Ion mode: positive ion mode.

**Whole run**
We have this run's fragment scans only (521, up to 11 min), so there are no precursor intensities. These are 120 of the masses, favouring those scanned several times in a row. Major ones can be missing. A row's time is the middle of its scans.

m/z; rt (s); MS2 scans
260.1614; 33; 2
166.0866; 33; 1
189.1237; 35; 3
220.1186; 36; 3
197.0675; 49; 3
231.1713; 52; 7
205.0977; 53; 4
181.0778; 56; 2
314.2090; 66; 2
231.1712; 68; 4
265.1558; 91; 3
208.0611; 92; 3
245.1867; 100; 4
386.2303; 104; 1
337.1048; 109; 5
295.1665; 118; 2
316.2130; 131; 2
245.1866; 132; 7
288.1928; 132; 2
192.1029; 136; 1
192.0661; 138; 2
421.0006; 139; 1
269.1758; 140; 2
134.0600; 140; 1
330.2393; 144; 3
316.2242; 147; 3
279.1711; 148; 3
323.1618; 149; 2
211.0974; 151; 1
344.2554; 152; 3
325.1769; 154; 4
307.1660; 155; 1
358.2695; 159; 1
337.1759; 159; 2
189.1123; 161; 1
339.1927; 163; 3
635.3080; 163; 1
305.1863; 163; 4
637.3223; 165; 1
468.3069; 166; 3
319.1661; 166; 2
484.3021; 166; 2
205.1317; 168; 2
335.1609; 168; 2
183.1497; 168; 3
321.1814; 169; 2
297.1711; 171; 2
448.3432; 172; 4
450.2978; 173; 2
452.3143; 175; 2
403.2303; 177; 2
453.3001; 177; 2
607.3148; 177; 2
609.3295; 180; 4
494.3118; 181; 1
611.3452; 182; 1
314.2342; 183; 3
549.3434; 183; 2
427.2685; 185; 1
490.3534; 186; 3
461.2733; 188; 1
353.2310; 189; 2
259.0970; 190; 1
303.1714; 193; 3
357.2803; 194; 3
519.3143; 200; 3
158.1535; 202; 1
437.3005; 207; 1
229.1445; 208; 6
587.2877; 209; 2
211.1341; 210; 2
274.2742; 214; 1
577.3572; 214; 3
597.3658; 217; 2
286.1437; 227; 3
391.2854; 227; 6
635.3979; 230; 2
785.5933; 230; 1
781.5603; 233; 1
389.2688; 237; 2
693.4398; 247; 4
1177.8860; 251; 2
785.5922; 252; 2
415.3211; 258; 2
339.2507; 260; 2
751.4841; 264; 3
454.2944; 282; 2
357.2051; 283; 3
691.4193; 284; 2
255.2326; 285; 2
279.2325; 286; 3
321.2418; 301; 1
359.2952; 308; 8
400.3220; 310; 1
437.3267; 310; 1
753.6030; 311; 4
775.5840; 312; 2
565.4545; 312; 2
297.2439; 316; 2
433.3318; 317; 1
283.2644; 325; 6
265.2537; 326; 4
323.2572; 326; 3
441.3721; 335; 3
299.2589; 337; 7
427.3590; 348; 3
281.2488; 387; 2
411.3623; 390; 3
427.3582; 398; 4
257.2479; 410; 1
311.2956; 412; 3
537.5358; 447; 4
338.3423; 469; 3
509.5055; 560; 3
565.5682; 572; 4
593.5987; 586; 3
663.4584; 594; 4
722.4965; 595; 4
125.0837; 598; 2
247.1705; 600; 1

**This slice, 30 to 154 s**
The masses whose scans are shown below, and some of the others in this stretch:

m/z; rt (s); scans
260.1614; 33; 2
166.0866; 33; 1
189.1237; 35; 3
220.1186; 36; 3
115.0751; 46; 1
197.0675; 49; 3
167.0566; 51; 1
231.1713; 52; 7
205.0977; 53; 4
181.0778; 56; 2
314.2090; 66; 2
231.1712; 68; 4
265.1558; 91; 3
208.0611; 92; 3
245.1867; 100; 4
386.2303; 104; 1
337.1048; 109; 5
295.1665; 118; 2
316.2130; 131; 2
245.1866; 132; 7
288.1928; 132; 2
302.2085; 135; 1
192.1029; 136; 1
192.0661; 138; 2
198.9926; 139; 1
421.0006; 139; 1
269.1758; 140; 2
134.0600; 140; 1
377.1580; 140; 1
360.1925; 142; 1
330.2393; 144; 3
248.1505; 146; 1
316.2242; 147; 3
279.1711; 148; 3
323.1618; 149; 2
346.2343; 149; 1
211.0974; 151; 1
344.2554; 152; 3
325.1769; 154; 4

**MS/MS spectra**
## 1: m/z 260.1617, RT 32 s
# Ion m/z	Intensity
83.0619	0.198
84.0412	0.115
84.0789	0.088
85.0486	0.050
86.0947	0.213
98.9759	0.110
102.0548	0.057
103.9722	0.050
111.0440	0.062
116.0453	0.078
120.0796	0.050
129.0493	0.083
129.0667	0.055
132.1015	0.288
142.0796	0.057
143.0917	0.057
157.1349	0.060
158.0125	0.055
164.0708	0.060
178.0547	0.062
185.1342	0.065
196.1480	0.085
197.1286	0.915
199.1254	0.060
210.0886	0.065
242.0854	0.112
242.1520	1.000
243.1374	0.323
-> Ion formula C11H22N3O4+; adduct and structure open. This scan alone may not settle the call.

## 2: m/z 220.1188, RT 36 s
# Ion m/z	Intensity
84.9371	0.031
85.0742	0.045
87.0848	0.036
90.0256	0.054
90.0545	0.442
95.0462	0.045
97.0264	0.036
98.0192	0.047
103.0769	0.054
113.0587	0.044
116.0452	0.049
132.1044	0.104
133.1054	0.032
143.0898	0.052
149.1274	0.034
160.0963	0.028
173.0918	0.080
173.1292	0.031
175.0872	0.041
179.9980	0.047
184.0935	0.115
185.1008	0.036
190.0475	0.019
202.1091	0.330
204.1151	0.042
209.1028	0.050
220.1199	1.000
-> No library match. Formula: undetermined. Losses from the precursor: H2O to 202.1091. Low-mass fragments fit 90.0545 C3H8NO2+.

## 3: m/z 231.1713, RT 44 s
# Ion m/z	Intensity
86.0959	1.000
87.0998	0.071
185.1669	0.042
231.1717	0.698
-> C11H23N2O3+; most likely C11H22N2O3 as [M+H]+. No structure assigned. This scan alone may not settle the call.
Fragment ions: 86.0959 C5H12N+; 231.1717 C11H23N2O3+ (precursor)

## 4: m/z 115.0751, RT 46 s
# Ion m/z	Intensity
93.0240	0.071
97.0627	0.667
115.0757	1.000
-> Ion formula C6H11O2+; adduct and structure open. This scan alone may not settle the call.

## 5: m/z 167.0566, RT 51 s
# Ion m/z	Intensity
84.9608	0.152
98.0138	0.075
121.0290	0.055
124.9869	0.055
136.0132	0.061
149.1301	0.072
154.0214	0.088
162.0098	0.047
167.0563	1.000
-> Ion formula probably C6H7N4O2+. This scan alone may not settle the call.

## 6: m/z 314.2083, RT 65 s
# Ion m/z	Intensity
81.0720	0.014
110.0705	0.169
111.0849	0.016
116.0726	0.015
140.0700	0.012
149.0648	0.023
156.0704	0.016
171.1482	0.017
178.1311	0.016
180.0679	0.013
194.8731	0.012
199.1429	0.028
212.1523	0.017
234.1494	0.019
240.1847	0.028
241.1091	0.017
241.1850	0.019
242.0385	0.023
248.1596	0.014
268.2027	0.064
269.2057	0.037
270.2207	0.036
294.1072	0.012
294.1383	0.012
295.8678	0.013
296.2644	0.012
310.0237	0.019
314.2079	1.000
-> Ion formula probably C15H28N3O4+. This scan alone may not settle the call.
Ranked candidates for C15H27N3O4 [M+H]+: Val-Pro-Val, CC(C)C(N)C(=O)N1CCCC1C(=O)NC(C(=O)O)C(C)C (0.21); none of these (0.79)
Fragment ions: 110.0705 C5H8N3+; 140.0700 C7H10NO2+; 171.1482 C9H19N2O+; 199.1429 C10H19N2O2+; 234.1494 C14H20NO2+; 248.1596 C10H22N3O4+; 268.2027 C14H26N3O2+; 314.2079 C15H28N3O4+ (precursor)

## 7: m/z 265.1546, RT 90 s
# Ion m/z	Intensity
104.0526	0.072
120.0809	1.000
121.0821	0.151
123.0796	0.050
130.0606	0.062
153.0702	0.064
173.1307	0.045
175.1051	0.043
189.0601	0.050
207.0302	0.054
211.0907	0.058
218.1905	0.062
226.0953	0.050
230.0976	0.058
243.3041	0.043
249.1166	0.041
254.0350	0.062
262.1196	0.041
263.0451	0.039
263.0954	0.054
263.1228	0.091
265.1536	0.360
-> C14H21N2O3+; most likely C14H20N2O3 as [M+H]+. No structure assigned.
Ranked candidates for C14H20N2O3 [M+H]+: Phenylalanylvaline, CC(C)C(NC(=O)C(N)Cc1ccccc1)C(=O)O (0.31); none of these (0.69)
Fragment ions: 120.0809 C8H10N+; 123.0796 C8H11O+; 153.0702 C12H9+; 265.1536 C14H21N2O3+ (precursor)

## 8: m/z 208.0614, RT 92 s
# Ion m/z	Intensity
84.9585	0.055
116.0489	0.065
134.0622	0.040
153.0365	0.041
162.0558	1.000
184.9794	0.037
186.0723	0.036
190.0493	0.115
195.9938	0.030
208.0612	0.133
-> C10H10NO4+; most likely C10H9NO4 as [M+H]+. No structure assigned.
Fragment ions: 116.0489 C8H6N+; 162.0558 C9H8NO2+; 190.0493 C10H8NO3+; 208.0612 C10H10NO4+ (precursor)

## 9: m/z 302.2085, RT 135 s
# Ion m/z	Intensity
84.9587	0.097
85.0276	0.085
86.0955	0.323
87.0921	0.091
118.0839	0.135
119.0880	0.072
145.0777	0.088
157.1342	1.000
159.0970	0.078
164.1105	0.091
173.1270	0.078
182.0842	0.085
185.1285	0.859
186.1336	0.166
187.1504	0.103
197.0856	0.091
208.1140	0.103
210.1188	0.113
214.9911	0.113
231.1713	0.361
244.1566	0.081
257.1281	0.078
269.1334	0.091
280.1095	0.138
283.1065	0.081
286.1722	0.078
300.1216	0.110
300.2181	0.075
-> C14H28N3O4+; most likely C14H27N3O4 as [M+H]+. No structure assigned.
Ranked candidates for C14H27N3O4 [M+H]+: Ala-Ile-Val, CCC(C)C(NC(=O)C(C)N)C(=O)NC(C(=O)O)C(C)C (0.34); Ile-Ala-Val, CCC(C)C(N)C(=O)NC(C)C(=O)NC(C(=O)O)C(C)C (0.12); Ala-Leu-Val, CC(C)CC(NC(=O)C(C)N)C(=O)NC(C(=O)O)C(C)C (0.10); none of these (0.44)
Fragment ions: 85.0276 C4H5O2+; 86.0955 C5H12N+; 87.0921 C4H11N2+; 157.1342 C8H17N2O+; 173.1270 C8H17N2O2+; 185.1285 C9H17N2O2+; 231.1713 C11H23N2O3+

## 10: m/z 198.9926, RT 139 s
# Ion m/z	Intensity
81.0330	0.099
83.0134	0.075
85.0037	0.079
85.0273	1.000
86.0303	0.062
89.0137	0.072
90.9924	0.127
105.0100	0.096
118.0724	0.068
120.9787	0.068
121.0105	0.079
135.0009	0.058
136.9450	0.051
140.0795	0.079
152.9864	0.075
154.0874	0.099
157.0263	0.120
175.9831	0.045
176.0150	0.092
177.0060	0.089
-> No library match. Tentative formulas, best first: C5H3N4O3S+ 0.10. Low-mass fragments fit 83.0134 C4H3O2+.

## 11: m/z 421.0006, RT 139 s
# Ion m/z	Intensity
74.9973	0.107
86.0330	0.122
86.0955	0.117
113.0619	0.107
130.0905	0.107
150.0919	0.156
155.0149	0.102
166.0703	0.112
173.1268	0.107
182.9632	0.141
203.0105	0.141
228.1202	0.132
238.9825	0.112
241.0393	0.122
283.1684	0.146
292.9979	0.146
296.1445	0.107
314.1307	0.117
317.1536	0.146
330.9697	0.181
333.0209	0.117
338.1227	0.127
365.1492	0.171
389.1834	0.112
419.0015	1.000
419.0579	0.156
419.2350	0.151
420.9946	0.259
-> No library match. Formula: undetermined. Low-mass fragments fit 150.0919 C9H12NO+, 86.0955 C5H12N+.

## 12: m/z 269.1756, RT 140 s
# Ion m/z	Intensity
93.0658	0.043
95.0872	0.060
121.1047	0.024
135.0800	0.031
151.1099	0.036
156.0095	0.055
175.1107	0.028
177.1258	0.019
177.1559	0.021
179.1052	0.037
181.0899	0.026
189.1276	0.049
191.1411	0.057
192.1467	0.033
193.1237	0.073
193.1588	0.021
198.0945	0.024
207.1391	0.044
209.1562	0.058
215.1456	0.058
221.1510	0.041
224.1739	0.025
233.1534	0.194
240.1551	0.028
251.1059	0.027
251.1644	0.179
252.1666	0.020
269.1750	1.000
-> Ion formula C15H25O4+; adduct and structure open.

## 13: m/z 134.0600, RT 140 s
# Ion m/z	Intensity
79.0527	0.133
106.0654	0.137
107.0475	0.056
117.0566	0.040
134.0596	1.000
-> Ion formula C8H8NO+; adduct and structure open. This scan alone may not settle the call.

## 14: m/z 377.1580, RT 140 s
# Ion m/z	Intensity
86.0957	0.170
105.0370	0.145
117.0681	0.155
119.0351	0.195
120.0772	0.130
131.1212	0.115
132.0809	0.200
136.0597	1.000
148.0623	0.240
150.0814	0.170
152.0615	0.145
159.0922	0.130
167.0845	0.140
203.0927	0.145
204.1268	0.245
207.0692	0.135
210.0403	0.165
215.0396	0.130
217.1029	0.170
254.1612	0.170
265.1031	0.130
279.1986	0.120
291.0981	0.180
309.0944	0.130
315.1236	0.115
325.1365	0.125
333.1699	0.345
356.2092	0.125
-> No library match. Formula: undetermined. Losses from the precursor: C5H8 to 309.0944. Low-mass fragments fit 132.0809 C9H10N+, 86.0957 C5H12N+. Possible markers: 86.0957 (leucine or isoleucine immonium).

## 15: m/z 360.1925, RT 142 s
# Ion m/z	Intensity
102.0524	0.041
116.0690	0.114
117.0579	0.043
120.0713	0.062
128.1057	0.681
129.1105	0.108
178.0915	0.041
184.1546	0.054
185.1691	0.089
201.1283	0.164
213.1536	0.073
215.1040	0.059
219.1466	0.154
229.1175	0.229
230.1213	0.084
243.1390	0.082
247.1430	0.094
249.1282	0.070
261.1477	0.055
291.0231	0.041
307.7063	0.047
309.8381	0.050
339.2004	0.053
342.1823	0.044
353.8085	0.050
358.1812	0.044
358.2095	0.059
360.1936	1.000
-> Ion formula probably C19H26N3O4+.

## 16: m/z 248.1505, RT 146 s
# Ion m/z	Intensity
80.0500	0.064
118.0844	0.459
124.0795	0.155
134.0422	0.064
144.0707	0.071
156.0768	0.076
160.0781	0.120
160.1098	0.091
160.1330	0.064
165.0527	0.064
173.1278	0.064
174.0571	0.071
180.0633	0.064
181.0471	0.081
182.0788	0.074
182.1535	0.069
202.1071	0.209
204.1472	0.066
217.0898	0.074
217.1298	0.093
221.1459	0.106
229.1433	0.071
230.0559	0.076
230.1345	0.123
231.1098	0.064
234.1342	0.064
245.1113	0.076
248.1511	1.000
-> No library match. Formula: undetermined.

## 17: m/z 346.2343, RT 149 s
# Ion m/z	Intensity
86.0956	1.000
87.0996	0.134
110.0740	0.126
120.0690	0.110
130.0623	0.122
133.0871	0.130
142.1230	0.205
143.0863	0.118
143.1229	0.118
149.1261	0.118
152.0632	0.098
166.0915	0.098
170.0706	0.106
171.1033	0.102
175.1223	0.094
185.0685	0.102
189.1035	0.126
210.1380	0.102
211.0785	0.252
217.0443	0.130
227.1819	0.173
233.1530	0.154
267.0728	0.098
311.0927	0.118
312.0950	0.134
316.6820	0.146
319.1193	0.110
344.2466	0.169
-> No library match. Formula: undetermined. Low-mass fragments fit 143.0863 C11H11+, 142.1230 C8H16NO+, 86.0956 C5H12N+. Possible markers: 86.0956 (leucine or isoleucine immonium).

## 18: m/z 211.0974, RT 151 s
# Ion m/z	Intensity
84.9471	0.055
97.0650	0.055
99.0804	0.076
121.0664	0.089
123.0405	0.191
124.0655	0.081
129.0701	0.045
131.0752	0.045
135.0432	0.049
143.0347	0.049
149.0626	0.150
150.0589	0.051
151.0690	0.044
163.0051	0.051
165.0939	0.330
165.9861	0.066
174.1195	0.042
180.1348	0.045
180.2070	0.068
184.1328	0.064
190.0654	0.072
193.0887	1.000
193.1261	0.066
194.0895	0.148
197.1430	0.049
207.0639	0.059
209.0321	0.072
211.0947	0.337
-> C11H15O4+; most likely C11H14O4 as [M+H]+. No structure assigned.

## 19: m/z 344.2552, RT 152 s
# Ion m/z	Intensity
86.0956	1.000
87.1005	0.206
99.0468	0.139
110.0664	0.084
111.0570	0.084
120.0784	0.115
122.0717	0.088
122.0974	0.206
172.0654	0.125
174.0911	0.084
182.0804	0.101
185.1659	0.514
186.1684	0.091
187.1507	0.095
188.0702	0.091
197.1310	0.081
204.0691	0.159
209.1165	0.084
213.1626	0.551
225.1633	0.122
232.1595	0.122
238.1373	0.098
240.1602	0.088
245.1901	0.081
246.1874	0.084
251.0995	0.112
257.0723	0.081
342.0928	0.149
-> Ion formula probably C17H34N3O4+. This scan alone may not settle the call.
Ranked candidates for C17H33N3O4 [M+H]+: Val-Ile-Ile, CCC(C)C(NC(=O)C(NC(=O)C(N)C(C)C)C(C)CC)C(=O)O (0.17); Val-Ile-Leu, CCC(C)C(NC(=O)C(N)C(C)C)C(=O)NC(CC(C)C)C(=O)O (0.09); Leu-Val-Ile, CCC(C)C(NC(=O)C(NC(=O)C(N)CC(C)C)C(C)C)C(=O)O (0.03); none of these (0.71)
Fragment ions: 86.0956 C5H12N+; 122.0717 C6H8N3+; 122.0974 C8H12N+; 174.0911 C11H12NO+; 182.0804 C9H12NO3+; 185.1659 C10H21N2O+; 188.0702 C11H10NO2+; 197.1310 C15H17+; 213.1626 C16H21+; 240.1602 C13H22NO3+

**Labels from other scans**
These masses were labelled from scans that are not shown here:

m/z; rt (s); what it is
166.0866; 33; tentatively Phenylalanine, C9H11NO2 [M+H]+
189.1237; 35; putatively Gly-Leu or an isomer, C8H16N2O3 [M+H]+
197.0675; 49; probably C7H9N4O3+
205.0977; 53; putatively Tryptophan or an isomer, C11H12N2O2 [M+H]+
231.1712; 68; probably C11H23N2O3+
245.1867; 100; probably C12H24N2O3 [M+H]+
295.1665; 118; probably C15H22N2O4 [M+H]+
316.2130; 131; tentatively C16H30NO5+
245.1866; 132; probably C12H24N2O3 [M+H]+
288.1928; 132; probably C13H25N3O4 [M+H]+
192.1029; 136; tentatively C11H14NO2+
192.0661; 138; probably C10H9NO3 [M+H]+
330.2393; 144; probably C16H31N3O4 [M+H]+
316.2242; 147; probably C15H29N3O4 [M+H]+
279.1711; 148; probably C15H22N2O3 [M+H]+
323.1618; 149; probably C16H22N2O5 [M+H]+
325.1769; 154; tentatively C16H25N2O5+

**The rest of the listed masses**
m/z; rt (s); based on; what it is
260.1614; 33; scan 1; probably C11H22N3O4+
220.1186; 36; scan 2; no label
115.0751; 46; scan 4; probably C6H11O2+
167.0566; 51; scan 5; tentatively C6H7N4O2+
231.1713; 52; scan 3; probably C11H22N2O3 [M+H]+
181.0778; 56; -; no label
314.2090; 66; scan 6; tentatively C15H28N3O4+
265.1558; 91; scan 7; probably C14H20N2O3 [M+H]+
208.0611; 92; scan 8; probably C10H9NO4 [M+H]+
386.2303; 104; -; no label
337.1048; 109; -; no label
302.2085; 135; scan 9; probably C14H27N3O4 [M+H]+
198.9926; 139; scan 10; no label
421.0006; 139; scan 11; no label
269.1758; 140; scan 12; probably C15H25O4+
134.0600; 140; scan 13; probably C8H8NO+
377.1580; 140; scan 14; no label
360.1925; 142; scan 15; tentatively C19H26N3O4+
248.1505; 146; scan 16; no label
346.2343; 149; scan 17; no label
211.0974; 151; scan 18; probably C11H14O4 [M+H]+
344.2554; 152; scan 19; tentatively C17H34N3O4+